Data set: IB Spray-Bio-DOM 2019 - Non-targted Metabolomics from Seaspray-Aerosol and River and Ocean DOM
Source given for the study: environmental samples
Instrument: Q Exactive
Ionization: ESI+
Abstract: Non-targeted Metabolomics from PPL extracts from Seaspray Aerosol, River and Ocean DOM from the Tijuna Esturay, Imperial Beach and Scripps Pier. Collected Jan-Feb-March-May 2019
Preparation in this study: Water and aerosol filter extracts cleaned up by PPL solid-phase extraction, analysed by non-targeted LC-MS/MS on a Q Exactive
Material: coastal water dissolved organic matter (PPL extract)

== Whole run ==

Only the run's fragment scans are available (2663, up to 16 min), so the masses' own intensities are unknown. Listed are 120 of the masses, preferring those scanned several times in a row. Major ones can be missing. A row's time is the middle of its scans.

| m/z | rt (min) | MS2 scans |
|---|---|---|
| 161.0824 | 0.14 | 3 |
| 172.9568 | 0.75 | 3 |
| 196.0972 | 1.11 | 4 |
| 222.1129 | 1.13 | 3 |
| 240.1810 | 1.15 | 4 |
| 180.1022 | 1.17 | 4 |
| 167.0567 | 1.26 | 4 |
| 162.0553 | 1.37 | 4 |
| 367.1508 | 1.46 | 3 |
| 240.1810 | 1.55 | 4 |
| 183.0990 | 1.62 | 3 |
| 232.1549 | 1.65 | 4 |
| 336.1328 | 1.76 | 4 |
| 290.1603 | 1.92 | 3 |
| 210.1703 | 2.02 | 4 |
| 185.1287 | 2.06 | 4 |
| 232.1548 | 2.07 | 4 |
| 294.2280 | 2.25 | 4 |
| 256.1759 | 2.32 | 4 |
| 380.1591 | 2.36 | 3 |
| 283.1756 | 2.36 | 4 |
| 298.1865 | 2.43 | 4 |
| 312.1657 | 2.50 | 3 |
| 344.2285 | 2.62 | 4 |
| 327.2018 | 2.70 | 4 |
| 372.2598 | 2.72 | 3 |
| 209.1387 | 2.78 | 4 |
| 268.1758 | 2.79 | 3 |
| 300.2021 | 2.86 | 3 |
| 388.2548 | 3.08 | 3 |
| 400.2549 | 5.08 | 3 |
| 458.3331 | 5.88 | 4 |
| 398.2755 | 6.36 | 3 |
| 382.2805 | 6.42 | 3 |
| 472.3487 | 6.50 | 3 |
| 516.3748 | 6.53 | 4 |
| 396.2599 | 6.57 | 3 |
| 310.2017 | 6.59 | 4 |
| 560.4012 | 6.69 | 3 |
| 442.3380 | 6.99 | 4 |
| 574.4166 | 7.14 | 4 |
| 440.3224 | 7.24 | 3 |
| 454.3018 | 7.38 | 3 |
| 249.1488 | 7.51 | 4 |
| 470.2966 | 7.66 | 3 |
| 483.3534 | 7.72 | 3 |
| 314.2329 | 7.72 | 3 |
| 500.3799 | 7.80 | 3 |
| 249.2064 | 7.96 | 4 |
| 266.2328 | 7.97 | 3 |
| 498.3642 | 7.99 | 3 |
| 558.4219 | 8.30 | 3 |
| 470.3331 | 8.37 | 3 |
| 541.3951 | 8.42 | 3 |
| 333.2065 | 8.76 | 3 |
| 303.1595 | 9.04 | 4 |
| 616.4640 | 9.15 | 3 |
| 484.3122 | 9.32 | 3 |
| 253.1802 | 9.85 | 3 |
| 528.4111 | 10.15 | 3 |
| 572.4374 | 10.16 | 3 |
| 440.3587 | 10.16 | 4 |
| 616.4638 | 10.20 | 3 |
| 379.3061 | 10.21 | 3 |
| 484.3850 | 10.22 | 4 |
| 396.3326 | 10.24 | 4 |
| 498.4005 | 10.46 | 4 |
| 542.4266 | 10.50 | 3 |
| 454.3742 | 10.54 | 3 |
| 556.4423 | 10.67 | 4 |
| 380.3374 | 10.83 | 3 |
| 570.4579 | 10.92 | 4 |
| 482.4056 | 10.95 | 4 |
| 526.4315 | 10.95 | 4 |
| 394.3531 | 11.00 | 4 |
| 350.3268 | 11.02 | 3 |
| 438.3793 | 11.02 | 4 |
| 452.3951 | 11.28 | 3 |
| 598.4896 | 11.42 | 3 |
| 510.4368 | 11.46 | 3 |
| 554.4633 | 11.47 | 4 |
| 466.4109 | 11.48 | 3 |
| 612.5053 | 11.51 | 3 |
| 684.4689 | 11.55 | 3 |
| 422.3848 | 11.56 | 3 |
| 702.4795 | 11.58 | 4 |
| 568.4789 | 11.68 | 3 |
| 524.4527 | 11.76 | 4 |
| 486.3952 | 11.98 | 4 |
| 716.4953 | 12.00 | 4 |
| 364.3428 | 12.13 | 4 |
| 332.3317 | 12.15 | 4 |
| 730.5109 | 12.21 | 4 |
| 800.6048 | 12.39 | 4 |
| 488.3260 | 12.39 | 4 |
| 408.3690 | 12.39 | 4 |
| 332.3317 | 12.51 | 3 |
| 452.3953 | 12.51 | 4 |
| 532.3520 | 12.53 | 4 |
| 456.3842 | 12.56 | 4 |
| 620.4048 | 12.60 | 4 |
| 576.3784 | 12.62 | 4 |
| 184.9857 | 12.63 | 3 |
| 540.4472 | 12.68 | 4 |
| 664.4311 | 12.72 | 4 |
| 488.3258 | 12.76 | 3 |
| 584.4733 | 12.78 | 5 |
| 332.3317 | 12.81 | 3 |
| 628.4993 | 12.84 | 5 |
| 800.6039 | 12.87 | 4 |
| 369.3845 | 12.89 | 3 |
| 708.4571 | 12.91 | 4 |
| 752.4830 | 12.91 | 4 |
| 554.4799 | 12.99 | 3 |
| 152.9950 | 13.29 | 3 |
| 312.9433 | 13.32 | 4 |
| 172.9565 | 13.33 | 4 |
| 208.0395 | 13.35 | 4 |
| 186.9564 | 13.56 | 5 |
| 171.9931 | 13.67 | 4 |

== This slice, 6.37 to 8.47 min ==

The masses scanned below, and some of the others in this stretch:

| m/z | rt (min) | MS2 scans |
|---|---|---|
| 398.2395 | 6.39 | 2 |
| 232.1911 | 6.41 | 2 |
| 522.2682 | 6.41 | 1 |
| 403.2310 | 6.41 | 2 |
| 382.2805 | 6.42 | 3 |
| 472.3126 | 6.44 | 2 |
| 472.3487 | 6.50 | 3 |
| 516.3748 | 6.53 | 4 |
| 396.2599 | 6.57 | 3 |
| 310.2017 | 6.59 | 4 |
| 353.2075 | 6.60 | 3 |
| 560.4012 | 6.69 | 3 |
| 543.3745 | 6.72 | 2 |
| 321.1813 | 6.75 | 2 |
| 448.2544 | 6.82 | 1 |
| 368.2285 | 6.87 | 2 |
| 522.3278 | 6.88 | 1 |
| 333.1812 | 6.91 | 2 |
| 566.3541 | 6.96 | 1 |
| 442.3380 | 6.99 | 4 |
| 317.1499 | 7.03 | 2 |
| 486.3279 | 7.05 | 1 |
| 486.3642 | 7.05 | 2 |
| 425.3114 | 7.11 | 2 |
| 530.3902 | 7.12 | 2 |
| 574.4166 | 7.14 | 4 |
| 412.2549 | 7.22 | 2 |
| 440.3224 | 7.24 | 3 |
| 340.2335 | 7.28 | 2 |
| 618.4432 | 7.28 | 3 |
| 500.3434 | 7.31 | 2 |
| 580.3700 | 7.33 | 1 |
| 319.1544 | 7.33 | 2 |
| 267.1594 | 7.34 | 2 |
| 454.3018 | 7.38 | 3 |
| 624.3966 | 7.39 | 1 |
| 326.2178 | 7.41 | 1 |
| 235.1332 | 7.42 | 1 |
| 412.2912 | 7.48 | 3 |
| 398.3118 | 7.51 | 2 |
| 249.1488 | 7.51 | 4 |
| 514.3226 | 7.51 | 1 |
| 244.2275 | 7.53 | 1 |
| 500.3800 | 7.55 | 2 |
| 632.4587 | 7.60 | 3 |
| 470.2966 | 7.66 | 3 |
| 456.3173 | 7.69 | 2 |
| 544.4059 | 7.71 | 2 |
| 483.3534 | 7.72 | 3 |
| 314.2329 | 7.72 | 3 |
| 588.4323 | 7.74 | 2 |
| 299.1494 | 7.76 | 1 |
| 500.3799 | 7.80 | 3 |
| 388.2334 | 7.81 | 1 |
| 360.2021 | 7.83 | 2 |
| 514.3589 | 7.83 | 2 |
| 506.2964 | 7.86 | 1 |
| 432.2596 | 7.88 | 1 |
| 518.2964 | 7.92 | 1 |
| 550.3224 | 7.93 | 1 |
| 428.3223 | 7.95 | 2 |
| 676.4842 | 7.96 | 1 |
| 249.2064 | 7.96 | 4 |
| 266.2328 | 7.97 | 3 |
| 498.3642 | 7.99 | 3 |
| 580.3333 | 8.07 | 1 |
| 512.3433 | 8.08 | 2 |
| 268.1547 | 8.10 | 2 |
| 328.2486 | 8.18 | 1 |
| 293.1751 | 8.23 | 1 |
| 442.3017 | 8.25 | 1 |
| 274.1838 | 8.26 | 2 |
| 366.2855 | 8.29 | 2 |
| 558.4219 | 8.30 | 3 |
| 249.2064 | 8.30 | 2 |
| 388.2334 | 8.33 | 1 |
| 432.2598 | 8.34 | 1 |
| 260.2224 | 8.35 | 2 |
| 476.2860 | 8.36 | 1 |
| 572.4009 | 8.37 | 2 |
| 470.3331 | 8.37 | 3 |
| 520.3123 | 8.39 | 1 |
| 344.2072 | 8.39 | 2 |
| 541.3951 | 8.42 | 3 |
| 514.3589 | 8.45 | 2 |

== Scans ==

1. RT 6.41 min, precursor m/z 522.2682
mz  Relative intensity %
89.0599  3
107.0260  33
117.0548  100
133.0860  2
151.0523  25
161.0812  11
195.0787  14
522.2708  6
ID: Formula candidates: C20H45NO12P+ 0.16. Low-mass fragments fit 161.0812 C7H13O4+, 117.0548 C5H9O3+.

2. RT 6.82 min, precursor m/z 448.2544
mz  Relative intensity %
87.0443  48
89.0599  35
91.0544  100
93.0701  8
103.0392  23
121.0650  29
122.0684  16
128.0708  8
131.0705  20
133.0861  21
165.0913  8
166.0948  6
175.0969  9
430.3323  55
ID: C21H38NO9+; most likely C21H34O9 as [M+NH4]+. No structure assigned.
Peak formulas, by exact mass:
  175.0969: C8H15O4+
  165.0913: C10H13O2+
  131.0705: C6H11O3+
  121.0650: C8H9O+
  103.0392: C4H7O3+
  93.0701: C7H9+
  91.0544: C7H7+
  89.0599: C4H9O2+
  87.0443: C4H7O2+
Ranked candidates for C21H34O9 [M+NH4]+:
  O=C(O)COCCOCCOCCOCCOCCOCCOCc1ccccc1, p=29%
  O=C(COCCOCCOCCOCCOCCOCCO)OCc1ccccc1 (in silico), p=9%
  other, p=62%

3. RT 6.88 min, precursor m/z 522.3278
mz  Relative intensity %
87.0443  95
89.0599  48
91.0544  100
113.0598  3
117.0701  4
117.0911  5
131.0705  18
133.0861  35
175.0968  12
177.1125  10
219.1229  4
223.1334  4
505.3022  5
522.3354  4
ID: Likely OCCOCCOCCOCCOCCOCCOCCOCCOCCOCc1ccccc1 (C25H44O10, [M+NH4]+).
Peak formulas, by exact mass:
  505.3022: C25H45O10+
  177.1125: C8H17O4+ (*CCOCCOCCOCCO)
  175.0968: C8H15O4+
  131.0705: C6H11O3+
  117.0911: C6H13O2+
  91.0544: C7H7+ benzyl/tropylium
  89.0599: C4H9O2+ (*CCOCCO)
  87.0443: C4H7O2+
Ranked candidates for C25H44O10 [M+NH4]+:
  OCCOCCOCCOCCOCCOCCOCCOCCOCCOCc1ccccc1, p=74%
  other, p=26%

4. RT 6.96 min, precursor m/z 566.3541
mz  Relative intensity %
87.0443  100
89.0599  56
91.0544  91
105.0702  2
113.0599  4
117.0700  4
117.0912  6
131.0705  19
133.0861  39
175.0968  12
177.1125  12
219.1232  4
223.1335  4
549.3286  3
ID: Likely OCCOCCOCCOCCOCCOCCOCCOCCOCCOCCOCc1ccccc1 (C27H48O11, [M+NH4]+).
Peak formulas, by exact mass:
  223.1335: C13H19O3+ (*CCOCCOCCOCc1ccccc1)
  219.1232: C10H19O5+
  177.1125: C8H17O4+ (*CCOCCOCCOCCO)
  175.0968: C8H15O4+
  131.0705: C6H11O3+
  117.0912: C6H13O2+
  117.0700: C9H9+
  113.0599: C6H9O2+
  91.0544: C7H7+ benzyl/tropylium
  89.0599: C4H9O2+ (*CCOCCO)
  87.0443: C4H7O2+
Ranked candidates for C27H48O11 [M+NH4]+:
  OCCOCCOCCOCCOCCOCCOCCOCCOCCOCCOCc1ccccc1, p=74%
  other, p=26%

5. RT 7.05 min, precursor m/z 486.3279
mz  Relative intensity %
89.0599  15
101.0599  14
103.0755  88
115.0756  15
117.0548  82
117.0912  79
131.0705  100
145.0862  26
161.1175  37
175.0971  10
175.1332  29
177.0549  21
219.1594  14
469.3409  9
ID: C22H48NO10+; most likely C22H44O10 as [M+NH4]+. No structure assigned.
Peak formulas, by exact mass:
  219.1594: C11H23O4+
  177.0549: C10H9O3+
  175.1332: C9H19O3+
  175.0971: C8H15O4+
  161.1175: C8H17O3+
  145.0862: C7H13O3+
  131.0705: C6H11O3+
  117.0912: C6H13O2+
  117.0548: C5H9O3+
  115.0756: C6H11O2+
  103.0755: C5H11O2+
  101.0599: C5H9O2+
  89.0599: C4H9O2+

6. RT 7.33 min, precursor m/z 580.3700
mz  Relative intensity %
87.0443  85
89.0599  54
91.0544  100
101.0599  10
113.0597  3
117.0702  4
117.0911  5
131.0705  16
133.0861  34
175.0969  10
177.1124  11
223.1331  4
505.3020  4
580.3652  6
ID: Tentatively OCCOCCOCCCOCCOCCOCCOCCOCCOCCOCCOCc1ccccc1 or a related isomer (C28H50O11, [M+NH4]+). Class: Benzene and substituted derivatives.
Peak formulas, by exact mass:
  580.3652: C28H54NO11+ precursor
  505.3020: C25H45O10+
  177.1124: C8H17O4+
  175.0969: C8H15O4+
  131.0705: C6H11O3+
  117.0911: C6H13O2+
  101.0599: C5H9O2+
  91.0544: C7H7+
  89.0599: C4H9O2+
  87.0443: C4H7O2+

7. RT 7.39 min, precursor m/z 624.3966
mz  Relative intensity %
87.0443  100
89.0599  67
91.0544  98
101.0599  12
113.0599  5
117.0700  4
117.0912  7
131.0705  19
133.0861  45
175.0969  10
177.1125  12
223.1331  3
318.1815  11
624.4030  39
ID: C30H58NO12+; most likely C30H54O12 as [M+NH4]+. No structure assigned. Class: Benzene and substituted derivatives.
Peak formulas, by exact mass:
  624.4030: C30H58NO12+ precursor
  177.1125: C8H17O4+
  175.0969: C8H15O4+
  131.0705: C6H11O3+
  117.0912: C6H13O2+
  117.0700: C9H9+
  113.0599: C6H9O2+
  101.0599: C5H9O2+
  91.0544: C7H7+
  89.0599: C4H9O2+
  87.0443: C4H7O2+

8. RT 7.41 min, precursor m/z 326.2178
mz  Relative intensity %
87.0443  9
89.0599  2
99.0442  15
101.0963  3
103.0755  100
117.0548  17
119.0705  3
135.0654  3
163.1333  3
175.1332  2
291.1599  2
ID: C14H32NO7+; most likely C14H28O7 as [M+NH4]+. No structure assigned.
Peak formulas, by exact mass:
  117.0548: C5H9O3+
  103.0755: C5H11O2+
  99.0442: C5H7O2+
  87.0443: C4H7O2+

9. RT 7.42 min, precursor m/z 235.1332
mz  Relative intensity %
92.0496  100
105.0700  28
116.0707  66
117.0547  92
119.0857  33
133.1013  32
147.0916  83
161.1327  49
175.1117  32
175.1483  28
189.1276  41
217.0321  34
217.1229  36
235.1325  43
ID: The ion is C14H19O3+.
Peak formulas, by exact mass:
  235.1325: C14H19O3+ precursor
  217.1229: C14H17O2+
  189.1276: C13H17O+
  175.1117: C12H15O+
  161.1327: C12H17+
  119.0857: C9H11+
  117.0547: C5H9O3+
  105.0700: C8H9+

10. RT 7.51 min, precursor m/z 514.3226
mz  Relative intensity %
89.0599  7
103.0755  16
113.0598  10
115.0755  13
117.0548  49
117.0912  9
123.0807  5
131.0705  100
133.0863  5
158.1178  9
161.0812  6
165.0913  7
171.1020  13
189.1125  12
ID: C23H48NO11+; most likely C23H44O11 as [M+NH4]+. No structure assigned.
Peak formulas, by exact mass:
  189.1125: C9H17O4+
  171.1020: C9H15O3+
  165.0913: C10H13O2+
  161.0812: C7H13O4+
  158.1178: C8H16NO2+
  131.0705: C6H11O3+
  123.0807: C8H11O+
  117.0912: C6H13O2+
  117.0548: C5H9O3+
  115.0755: C6H11O2+
  113.0598: C6H9O2+
  103.0755: C5H11O2+
  89.0599: C4H9O2+

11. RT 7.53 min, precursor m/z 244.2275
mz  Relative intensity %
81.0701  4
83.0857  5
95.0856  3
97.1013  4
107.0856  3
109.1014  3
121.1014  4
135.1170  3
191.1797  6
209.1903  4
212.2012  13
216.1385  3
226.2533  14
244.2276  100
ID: The ion is C14H30NO2+.
Peak formulas, by exact mass:
  244.2276: C14H30NO2+ precursor
  212.2012: C13H26NO+
  209.1903: C14H25O+
  191.1797: C14H23+
  121.1014: C9H13+
  109.1014: C8H13+
  107.0856: C8H11+
  97.1013: C7H13+
  95.0856: C7H11+
  83.0857: C6H11+
  81.0701: C6H9+

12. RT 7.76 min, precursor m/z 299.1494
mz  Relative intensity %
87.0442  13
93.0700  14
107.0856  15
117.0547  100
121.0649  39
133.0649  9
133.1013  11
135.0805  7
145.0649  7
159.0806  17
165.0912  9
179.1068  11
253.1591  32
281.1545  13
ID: C15H23O6+; most likely C15H22O6 as [M+H]+. No structure assigned.
Peak formulas, by exact mass:
  179.1068: C11H15O2+
  165.0912: C10H13O2+
  159.0806: C11H11O+
  145.0649: C10H9O+
  135.0805: C9H11O+
  133.0649: C9H9O+
  121.0649: C8H9O+
  117.0547: C5H9O3+
  107.0856: C8H11+
  93.0700: C7H9+
  87.0442: C4H7O2+

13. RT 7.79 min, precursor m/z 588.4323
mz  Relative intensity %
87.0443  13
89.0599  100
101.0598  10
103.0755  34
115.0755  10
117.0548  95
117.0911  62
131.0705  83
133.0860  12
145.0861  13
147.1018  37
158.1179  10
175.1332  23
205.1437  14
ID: C28H62NO11+; most likely C28H58O11 as [M+NH4]+. No structure assigned.
Peak formulas, by exact mass:
  205.1437: C10H21O4+
  175.1332: C9H19O3+
  158.1179: C8H16NO2+
  147.1018: C7H15O3+
  145.0861: C7H13O3+
  131.0705: C6H11O3+
  117.0911: C6H13O2+
  117.0548: C5H9O3+
  115.0755: C6H11O2+
  103.0755: C5H11O2+
  101.0598: C5H9O2+
  89.0599: C4H9O2+
  87.0443: C4H7O2+

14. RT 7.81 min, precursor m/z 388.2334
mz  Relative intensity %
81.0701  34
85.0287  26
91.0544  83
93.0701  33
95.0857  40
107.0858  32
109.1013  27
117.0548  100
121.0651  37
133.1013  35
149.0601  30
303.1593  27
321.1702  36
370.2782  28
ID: Formula candidates: C19H34NO7+ 0.66. Assuming C19H34NO7+: fragments: 321.1702 C18H25O5+, 303.1593 C18H23O4+, 149.0601 C9H9O2+, 121.0651 C8H9O+, 117.0548 C5H9O3+, 109.1013 C8H13+, 107.0858 C8H11+, 95.0857 C7H11+, 93.0701 C7H9+, 91.0544 C7H7+, 85.0287 C4H5O2+, 81.0701 C6H9+.

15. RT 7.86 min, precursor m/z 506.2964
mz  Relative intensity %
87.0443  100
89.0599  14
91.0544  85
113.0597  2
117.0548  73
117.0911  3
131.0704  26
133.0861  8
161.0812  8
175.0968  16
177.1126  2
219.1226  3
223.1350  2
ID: Tentatively COC(=O)COCCOCCOCCOCCOCCOCCOCCOCc1ccccc1 or a related isomer (C24H40O10, [M+NH4]+).
Peak formulas, by exact mass:
  175.0968: C8H15O4+
  161.0812: C7H13O4+
  131.0704: C6H11O3+
  117.0548: C5H9O3+
  91.0544: C7H7+
  89.0599: C4H9O2+
  87.0443: C4H7O2+
Ranked candidates for C24H40O10 [M+NH4]+:
  COC(=O)COCCOCCOCCOCCOCCOCCOCCOCc1ccccc1, p=32%
  O=C(CCOCCOCCOCCOCCOCCOCCOCCO)OCc1ccccc1, p=14%
  O=C(O)CCOCCOCCOCCOCCOCCOCCOCCOCc1ccccc1, p=12%
  other, p=42%

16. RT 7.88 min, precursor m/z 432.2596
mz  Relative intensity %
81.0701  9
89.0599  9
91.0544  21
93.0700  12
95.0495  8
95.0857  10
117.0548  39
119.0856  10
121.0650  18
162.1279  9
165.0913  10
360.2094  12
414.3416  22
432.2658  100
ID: Low-mass fragments fit 165.0913 C10H13O2+, 162.1279 C11H16N+, 121.0650 C8H9O+, 119.0856 C9H11+, 117.0548 C5H9O3+, 95.0857 C7H11+, 95.0495 C6H7O+, 93.0700 C7H9+, 91.0544 C7H7+, 89.0599 C4H9O2+, 81.0701 C6H9+.

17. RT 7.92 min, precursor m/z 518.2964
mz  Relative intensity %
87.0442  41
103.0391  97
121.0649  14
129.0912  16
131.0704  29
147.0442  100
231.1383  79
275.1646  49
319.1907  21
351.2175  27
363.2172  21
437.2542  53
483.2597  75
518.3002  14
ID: C25H44NO10+; most likely C25H40O10 as [M+NH4]+. No structure assigned.
Peak formulas, by exact mass:
  518.3002: C25H44NO10+ precursor
  483.2597: C25H39O9+
  437.2542: C24H37O7+
  351.2175: C20H31O5+
  275.1646: C17H23O3+
  231.1383: C15H19O2+
  147.0442: C9H7O2+
  131.0704: C6H11O3+
  129.0912: C7H13O2+
  121.0649: C8H9O+
  103.0391: C4H7O3+
  87.0442: C4H7O2+

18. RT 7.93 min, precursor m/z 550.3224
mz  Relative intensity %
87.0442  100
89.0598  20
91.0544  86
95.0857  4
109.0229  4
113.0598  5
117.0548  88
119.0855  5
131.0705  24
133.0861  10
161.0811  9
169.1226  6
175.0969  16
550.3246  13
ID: Tentatively COC(=O)COCCOCCOCCOCCOCCOCCOCCOCCOCc1ccccc1 or a related isomer (C26H44O11, [M+NH4]+).
Peak formulas, by exact mass:
  550.3246: C26H48NO11+ precursor
  175.0969: C8H15O4+
  169.1226: C10H17O2+
  161.0811: C7H13O4+
  131.0705: C6H11O3+
  119.0855: C9H11+
  117.0548: C5H9O3+
  113.0598: C6H9O2+
  91.0544: C7H7+
  89.0598: C4H9O2+
  87.0442: C4H7O2+
Ranked candidates for C26H44O11 [M+NH4]+:
  COC(=O)COCCOCCOCCOCCOCCOCCOCCOCCOCc1ccccc1, p=23%
  O=C(O)CCOCCOCCOCCOCCOCCOCCOCCOCCOCc1ccccc1, p=17%
  O=C(CCOCCOCCOCCOCCOCCOCCOCCOCCO)OCc1ccccc1, p=6%
  COC(=O)CCOCCOCCOCCOCCOCCOCCOCCOCOCc1ccccc1 (in silico), p=3%
  other, p=51%

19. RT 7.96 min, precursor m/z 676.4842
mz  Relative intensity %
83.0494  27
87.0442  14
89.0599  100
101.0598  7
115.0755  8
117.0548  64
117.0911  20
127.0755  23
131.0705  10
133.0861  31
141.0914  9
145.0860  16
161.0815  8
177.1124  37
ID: C32H70NO13+; most likely C32H66O13 as [M+NH4]+. No structure assigned. A better scan would help confirm this.
Peak formulas, by exact mass:
  177.1124: C8H17O4+
  161.0815: C7H13O4+
  145.0860: C7H13O3+
  141.0914: C8H13O2+
  131.0705: C6H11O3+
  127.0755: C7H11O2+
  117.0911: C6H13O2+
  117.0548: C5H9O3+
  115.0755: C6H11O2+
  101.0598: C5H9O2+
  89.0599: C4H9O2+
  87.0442: C4H7O2+
  83.0494: C5H7O+

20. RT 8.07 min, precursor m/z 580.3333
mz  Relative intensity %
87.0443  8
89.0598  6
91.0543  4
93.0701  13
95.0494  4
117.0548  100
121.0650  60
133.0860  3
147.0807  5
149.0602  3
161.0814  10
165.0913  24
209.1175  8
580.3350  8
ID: [M+NH4]+ of C27H46O12; best candidate, uncertain: COC(=O)COCCOCCOCCOCCOCCOCCOCCOCCOCCOc1ccccc1. Class: Phenol ethers.
Peak formulas, by exact mass:
  580.3350: C27H50NO12+ precursor
  209.1175: C12H17O3+
  165.0913: C10H13O2+
  161.0814: C7H13O4+
  147.0807: C10H11O+
  121.0650: C8H9O+
  117.0548: C5H9O3+
  95.0494: C6H7O+
  93.0701: C7H9+
  91.0543: C7H7+
  89.0598: C4H9O2+
  87.0443: C4H7O2+
Ranked candidates for C27H46O12 [M+NH4]+:
  COC(=O)COCCOCCOCCOCCOCCOCCOCCOCCOCCOc1ccccc1, p=56%
  O=C(O)CCOCCOCCOCCOCCOCCOCCOCCOCCOCCOc1ccccc1, p=6%
  other, p=38%

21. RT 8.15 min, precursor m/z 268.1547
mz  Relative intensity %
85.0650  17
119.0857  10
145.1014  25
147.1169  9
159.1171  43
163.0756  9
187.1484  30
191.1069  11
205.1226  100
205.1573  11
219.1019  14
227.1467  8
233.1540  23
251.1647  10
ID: C14H22NO4+; most likely C14H18O4 as [M+NH4]+. No structure assigned.
Peak formulas, by exact mass:
  219.1019: C13H15O3+
  205.1226: C13H17O2+
  191.1069: C12H15O2+
  163.0756: C10H11O2+
  159.1171: C12H15+
  147.1169: C11H15+
  145.1014: C11H13+
  119.0857: C9H11+
  85.0650: C5H9O+

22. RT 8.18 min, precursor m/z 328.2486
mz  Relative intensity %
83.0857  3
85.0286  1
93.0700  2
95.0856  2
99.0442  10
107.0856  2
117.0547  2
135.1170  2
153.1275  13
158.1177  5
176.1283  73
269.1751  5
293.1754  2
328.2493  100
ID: C18H34NO4+; most likely C18H34NO4 as [M]+. No structure assigned.
Peak formulas, by exact mass:
  328.2493: C18H34NO4+ precursor
  269.1751: C15H25O4+
  176.1283: C8H18NO3+
  158.1177: C8H16NO2+
  153.1275: C10H17O+
  99.0442: C5H7O2+
Ranked candidates for C18H34NO4 [M]+:
  CCCCCCCC=CC(=O)OC(CC[N+](C)(C)C)CC(=O)O (in silico), p=19%
  other, p=81%

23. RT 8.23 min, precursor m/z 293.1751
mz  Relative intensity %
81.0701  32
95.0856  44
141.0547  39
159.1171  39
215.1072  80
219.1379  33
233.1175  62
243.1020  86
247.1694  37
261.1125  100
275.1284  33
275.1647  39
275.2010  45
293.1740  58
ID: The ion is C17H25O4+.
Peak formulas, by exact mass:
  293.1740: C17H25O4+ precursor
  275.1647: C17H23O3+
  247.1694: C16H23O2+
  233.1175: C14H17O3+
  219.1379: C14H19O2+
  215.1072: C14H15O2+
  159.1171: C12H15+
  141.0547: C7H9O3+
  95.0856: C7H11+
  81.0701: C6H9+

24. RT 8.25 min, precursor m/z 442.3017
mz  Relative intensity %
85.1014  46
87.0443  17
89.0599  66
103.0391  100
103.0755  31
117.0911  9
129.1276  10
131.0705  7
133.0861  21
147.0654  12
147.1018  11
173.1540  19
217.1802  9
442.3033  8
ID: [M+NH4]+ of C20H40O9; best candidate, uncertain: CCCCCCOCCOCCOCCOCCOCCOCCOCC(=O)O.
Peak formulas, by exact mass:
  442.3033: C20H44NO9+ precursor
  217.1802: C12H25O3+
  173.1540: C10H21O2+
  147.1018: C7H15O3+
  147.0654: C6H11O4+
  131.0705: C6H11O3+
  129.1276: C8H17O+
  117.0911: C6H13O2+
  103.0755: C5H11O2+
  103.0391: C4H7O3+
  89.0599: C4H9O2+
  87.0443: C4H7O2+
  85.1014: C6H13+
Ranked candidates for C20H40O9 [M+NH4]+:
  CCCCCCOCCOCCOCCOCCOCCOCCOCC(=O)O, p=57%
  other, p=43%

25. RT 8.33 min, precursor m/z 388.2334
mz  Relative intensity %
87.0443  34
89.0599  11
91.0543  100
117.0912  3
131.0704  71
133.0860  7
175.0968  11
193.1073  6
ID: Tentatively COC(=O)CCOCCOCCOCCOCCOCc1ccccc1 or a related isomer (C19H30O7, [M+NH4]+). Class: Benzene and substituted derivatives.
Peak formulas, by exact mass:
  193.1073: C8H17O5+
  175.0968: C8H15O4+
  131.0704: C6H11O3+
  91.0543: C7H7+
  89.0599: C4H9O2+
  87.0443: C4H7O2+
Ranked candidates for C19H30O7 [M+NH4]+:
  COC(=O)CCOCCOCCOCCOCCOCc1ccccc1, p=37%
  O=C(O)CCCOCCOCCOCCOCCOCc1ccccc1 (in silico), p=3%
  other, p=60%

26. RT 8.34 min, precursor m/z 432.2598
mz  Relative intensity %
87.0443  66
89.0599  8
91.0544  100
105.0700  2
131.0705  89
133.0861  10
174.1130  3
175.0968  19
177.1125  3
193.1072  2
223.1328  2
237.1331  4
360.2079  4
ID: [M+NH4]+ of C21H34O8; best candidate, uncertain: COC(=O)CCOCCOCCOCCOCCOCCOCc1ccccc1. Class: Benzene and substituted derivatives.
Peak formulas, by exact mass:
  237.1331: C10H21O6+
  175.0968: C8H15O4+
  131.0705: C6H11O3+
  91.0544: C7H7+
  89.0599: C4H9O2+
  87.0443: C4H7O2+
Ranked candidates for C21H34O8 [M+NH4]+:
  COC(=O)CCOCCOCCOCCOCCOCCOCc1ccccc1, p=62%
  CC(=O)OCCOCCOCCOCCOCCOCCOCc1ccccc1, p=6%
  other, p=32%

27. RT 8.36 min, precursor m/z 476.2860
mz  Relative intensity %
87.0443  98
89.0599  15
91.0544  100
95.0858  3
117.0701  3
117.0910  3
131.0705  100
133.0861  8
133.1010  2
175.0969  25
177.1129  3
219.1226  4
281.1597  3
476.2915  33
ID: Ion formula probably C23H42NO9+. This ion alone may not settle the call.
Peak formulas, by exact mass:
  476.2915: C23H42NO9+ precursor
  175.0969: C8H15O4+
  131.0705: C6H11O3+
  91.0544: C7H7+
  89.0599: C4H9O2+
  87.0443: C4H7O2+

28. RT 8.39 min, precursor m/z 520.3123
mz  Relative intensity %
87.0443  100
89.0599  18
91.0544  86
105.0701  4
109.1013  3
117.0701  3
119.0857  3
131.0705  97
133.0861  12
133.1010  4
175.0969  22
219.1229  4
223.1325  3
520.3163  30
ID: Ion formula probably C25H46NO10+.
Peak formulas, by exact mass:
  520.3163: C25H46NO10+ precursor
  175.0969: C8H15O4+
  131.0705: C6H11O3+
  91.0544: C7H7+
  89.0599: C4H9O2+
  87.0443: C4H7O2+

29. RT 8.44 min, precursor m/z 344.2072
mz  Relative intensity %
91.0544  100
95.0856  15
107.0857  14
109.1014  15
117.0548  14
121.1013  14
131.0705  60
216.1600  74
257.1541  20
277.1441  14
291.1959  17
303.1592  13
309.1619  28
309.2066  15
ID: Ion formula probably C17H30NO6+.
Peak formulas, by exact mass:
  277.1441: C16H21O4+
  216.1600: C11H22NO3+
  131.0705: C6H11O3+
  121.1013: C9H13+
  117.0548: C5H9O3+
  109.1014: C8H13+
  107.0857: C8H11+
  95.0856: C7H11+
  91.0544: C7H7+

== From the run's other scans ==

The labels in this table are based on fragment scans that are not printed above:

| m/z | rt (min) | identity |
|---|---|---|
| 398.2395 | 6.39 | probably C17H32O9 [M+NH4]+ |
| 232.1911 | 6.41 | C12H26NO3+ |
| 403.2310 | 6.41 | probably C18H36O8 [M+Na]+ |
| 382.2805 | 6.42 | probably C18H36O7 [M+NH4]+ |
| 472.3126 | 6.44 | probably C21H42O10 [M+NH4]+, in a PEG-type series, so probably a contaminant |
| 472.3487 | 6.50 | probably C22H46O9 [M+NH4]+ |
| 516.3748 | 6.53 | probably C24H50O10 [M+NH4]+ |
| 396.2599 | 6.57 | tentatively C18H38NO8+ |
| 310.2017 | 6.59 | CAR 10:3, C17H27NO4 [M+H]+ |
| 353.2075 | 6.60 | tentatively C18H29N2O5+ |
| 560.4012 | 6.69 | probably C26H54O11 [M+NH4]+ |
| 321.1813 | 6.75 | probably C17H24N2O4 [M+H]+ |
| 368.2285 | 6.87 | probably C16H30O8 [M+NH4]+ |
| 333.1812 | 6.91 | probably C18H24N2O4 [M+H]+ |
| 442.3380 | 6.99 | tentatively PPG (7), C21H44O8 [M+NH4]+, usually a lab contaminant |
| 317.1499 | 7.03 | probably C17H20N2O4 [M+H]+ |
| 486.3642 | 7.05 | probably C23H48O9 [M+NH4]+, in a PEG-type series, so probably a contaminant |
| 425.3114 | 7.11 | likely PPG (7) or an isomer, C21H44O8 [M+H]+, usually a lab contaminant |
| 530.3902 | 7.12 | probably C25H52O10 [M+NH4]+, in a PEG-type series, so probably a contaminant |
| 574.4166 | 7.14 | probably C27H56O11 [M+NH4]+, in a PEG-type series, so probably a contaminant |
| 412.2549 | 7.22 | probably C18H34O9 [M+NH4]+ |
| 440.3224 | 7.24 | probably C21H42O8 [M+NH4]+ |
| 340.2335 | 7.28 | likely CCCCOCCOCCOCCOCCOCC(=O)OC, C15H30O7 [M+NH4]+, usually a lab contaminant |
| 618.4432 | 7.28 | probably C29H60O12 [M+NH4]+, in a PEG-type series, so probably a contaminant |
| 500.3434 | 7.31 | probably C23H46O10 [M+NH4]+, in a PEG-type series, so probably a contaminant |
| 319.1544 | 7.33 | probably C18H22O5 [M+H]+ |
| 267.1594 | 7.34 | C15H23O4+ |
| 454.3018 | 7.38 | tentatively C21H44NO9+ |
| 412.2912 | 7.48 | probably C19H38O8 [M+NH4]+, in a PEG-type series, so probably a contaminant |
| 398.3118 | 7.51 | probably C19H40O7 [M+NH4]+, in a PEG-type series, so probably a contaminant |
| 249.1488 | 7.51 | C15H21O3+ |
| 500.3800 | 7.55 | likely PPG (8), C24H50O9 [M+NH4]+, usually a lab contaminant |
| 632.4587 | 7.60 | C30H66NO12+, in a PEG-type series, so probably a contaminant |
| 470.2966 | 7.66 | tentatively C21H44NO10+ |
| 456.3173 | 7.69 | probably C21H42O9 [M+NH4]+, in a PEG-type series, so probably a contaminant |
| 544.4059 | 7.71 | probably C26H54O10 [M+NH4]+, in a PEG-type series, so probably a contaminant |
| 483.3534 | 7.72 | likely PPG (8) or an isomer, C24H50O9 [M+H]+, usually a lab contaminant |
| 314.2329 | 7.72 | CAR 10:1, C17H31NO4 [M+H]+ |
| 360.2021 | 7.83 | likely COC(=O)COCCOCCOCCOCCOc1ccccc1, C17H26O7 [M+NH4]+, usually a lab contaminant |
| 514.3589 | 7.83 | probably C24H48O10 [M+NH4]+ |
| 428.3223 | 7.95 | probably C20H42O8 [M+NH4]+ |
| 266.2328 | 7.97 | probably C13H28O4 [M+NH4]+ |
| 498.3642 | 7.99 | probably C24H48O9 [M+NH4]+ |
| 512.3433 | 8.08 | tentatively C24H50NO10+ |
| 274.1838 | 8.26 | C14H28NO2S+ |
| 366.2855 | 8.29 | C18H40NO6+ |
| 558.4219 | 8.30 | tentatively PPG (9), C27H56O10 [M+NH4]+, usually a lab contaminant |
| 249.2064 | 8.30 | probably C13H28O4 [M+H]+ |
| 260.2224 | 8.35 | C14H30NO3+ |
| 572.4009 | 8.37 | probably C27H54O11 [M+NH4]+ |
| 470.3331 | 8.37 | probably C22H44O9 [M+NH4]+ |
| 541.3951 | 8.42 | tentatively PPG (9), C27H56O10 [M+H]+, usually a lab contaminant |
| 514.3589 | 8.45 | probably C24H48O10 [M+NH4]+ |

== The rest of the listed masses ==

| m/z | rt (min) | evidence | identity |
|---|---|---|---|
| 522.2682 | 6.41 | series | likely an ethoxylated polymer, one of a series 44.026 Da apart in neutral mass |
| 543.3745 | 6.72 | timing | probably [M+H]+ of the molecule that gives 560.4012 (C26H54O11) |
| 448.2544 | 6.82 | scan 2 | probably C21H34O9 [M+NH4]+ |
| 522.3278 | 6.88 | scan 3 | likely OCCOCCOCCOCCOCCOCCOCCOCCOCCOCc1ccccc1, C25H44O10 [M+NH4]+, usually a lab contaminant |
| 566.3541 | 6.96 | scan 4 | likely OCCOCCOCCOCCOCCOCCOCCOCCOCCOCCOCc1ccccc1, C27H48O11 [M+NH4]+, usually a lab contaminant |
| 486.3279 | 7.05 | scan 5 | probably C22H44O10 [M+NH4]+, in a PEG-type series, so probably a contaminant |
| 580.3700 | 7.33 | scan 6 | tentatively OCCOCCOCCCOCCOCCOCCOCCOCCOCCOCCOCc1ccccc1 or an isomer, C28H50O11 [M+NH4]+, usually a lab contaminant |
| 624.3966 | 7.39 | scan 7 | probably C30H54O12 [M+NH4]+, in a PEG-type series, so probably a contaminant |
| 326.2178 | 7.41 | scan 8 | probably C14H28O7 [M+NH4]+ |
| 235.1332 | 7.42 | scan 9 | C14H19O3+ |
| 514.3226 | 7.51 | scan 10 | probably C23H44O11 [M+NH4]+ |
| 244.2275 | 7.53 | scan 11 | C14H30NO2+ |
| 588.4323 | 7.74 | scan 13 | probably C28H58O11 [M+NH4]+, in a PEG-type series, so probably a contaminant |
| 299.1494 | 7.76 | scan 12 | probably C15H22O6 [M+H]+ |
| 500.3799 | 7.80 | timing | probably [M+NH4]+ of the molecule that gives 483.3534 (likely PPG (8) or an isomer), usually a lab contaminant |
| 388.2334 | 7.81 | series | likely an ethoxylated polymer, one of a series 44.026 Da apart in neutral mass |
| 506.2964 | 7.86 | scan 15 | tentatively COC(=O)COCCOCCOCCOCCOCCOCCOCCOCc1ccccc1 or an isomer, C24H40O10 [M+NH4]+, usually a lab contaminant |
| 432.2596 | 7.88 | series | likely an ethoxylated polymer, one of a series 44.026 Da apart in neutral mass |
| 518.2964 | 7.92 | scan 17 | probably C25H40O10 [M+NH4]+ |
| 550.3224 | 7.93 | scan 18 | tentatively COC(=O)COCCOCCOCCOCCOCCOCCOCCOCCOCc1ccccc1 or an isomer, C26H44O11 [M+NH4]+, usually a lab contaminant |
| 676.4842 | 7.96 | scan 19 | probably C32H66O13 [M+NH4]+, in a PEG-type series, so probably a contaminant |
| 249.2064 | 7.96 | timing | probably [M+H]+ of the molecule that gives 266.2328 (C13H28O4) |
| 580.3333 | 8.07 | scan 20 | tentatively COC(=O)COCCOCCOCCOCCOCCOCCOCCOCCOCCOc1ccccc1, C27H46O12 [M+NH4]+, usually a lab contaminant |
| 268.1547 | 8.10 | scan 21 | probably C14H18O4 [M+NH4]+ |
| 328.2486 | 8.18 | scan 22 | probably C18H34NO4 [M]+ |
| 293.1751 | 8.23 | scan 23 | C17H25O4+ |
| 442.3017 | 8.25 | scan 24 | tentatively CCCCCCOCCOCCOCCOCCOCCOCCOCC(=O)O, C20H40O9 [M+NH4]+, usually a lab contaminant |
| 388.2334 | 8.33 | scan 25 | tentatively COC(=O)CCOCCOCCOCCOCCOCc1ccccc1 or an isomer, C19H30O7 [M+NH4]+, usually a lab contaminant |
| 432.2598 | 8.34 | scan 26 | tentatively COC(=O)CCOCCOCCOCCOCCOCCOCc1ccccc1, C21H34O8 [M+NH4]+, usually a lab contaminant |
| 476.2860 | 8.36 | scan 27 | tentatively C23H42NO9+, in a PEG-type series, so probably a contaminant |
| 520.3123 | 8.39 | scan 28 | tentatively C25H46NO10+, in a PEG-type series, so probably a contaminant |
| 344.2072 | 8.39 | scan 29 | tentatively C17H30NO6+, in a PEG-type series, so probably a contaminant |

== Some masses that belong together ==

- At 6.69 min, 2 masses probably come from one molecule, C26H54O11: 560.4012 [M+NH4]+ and 543.3745 [M+H]+.
- At 7.72 min, 2 masses probably come from one molecule, likely PPG (8) or an isomer (C24H50O9), usually a lab contaminant: 483.3534 [M+H]+ and 500.3799 [M+NH4]+.
- At 7.97 min, 2 masses probably come from one molecule, C13H28O4: 266.2328 [M+NH4]+ and 249.2064 [M+H]+.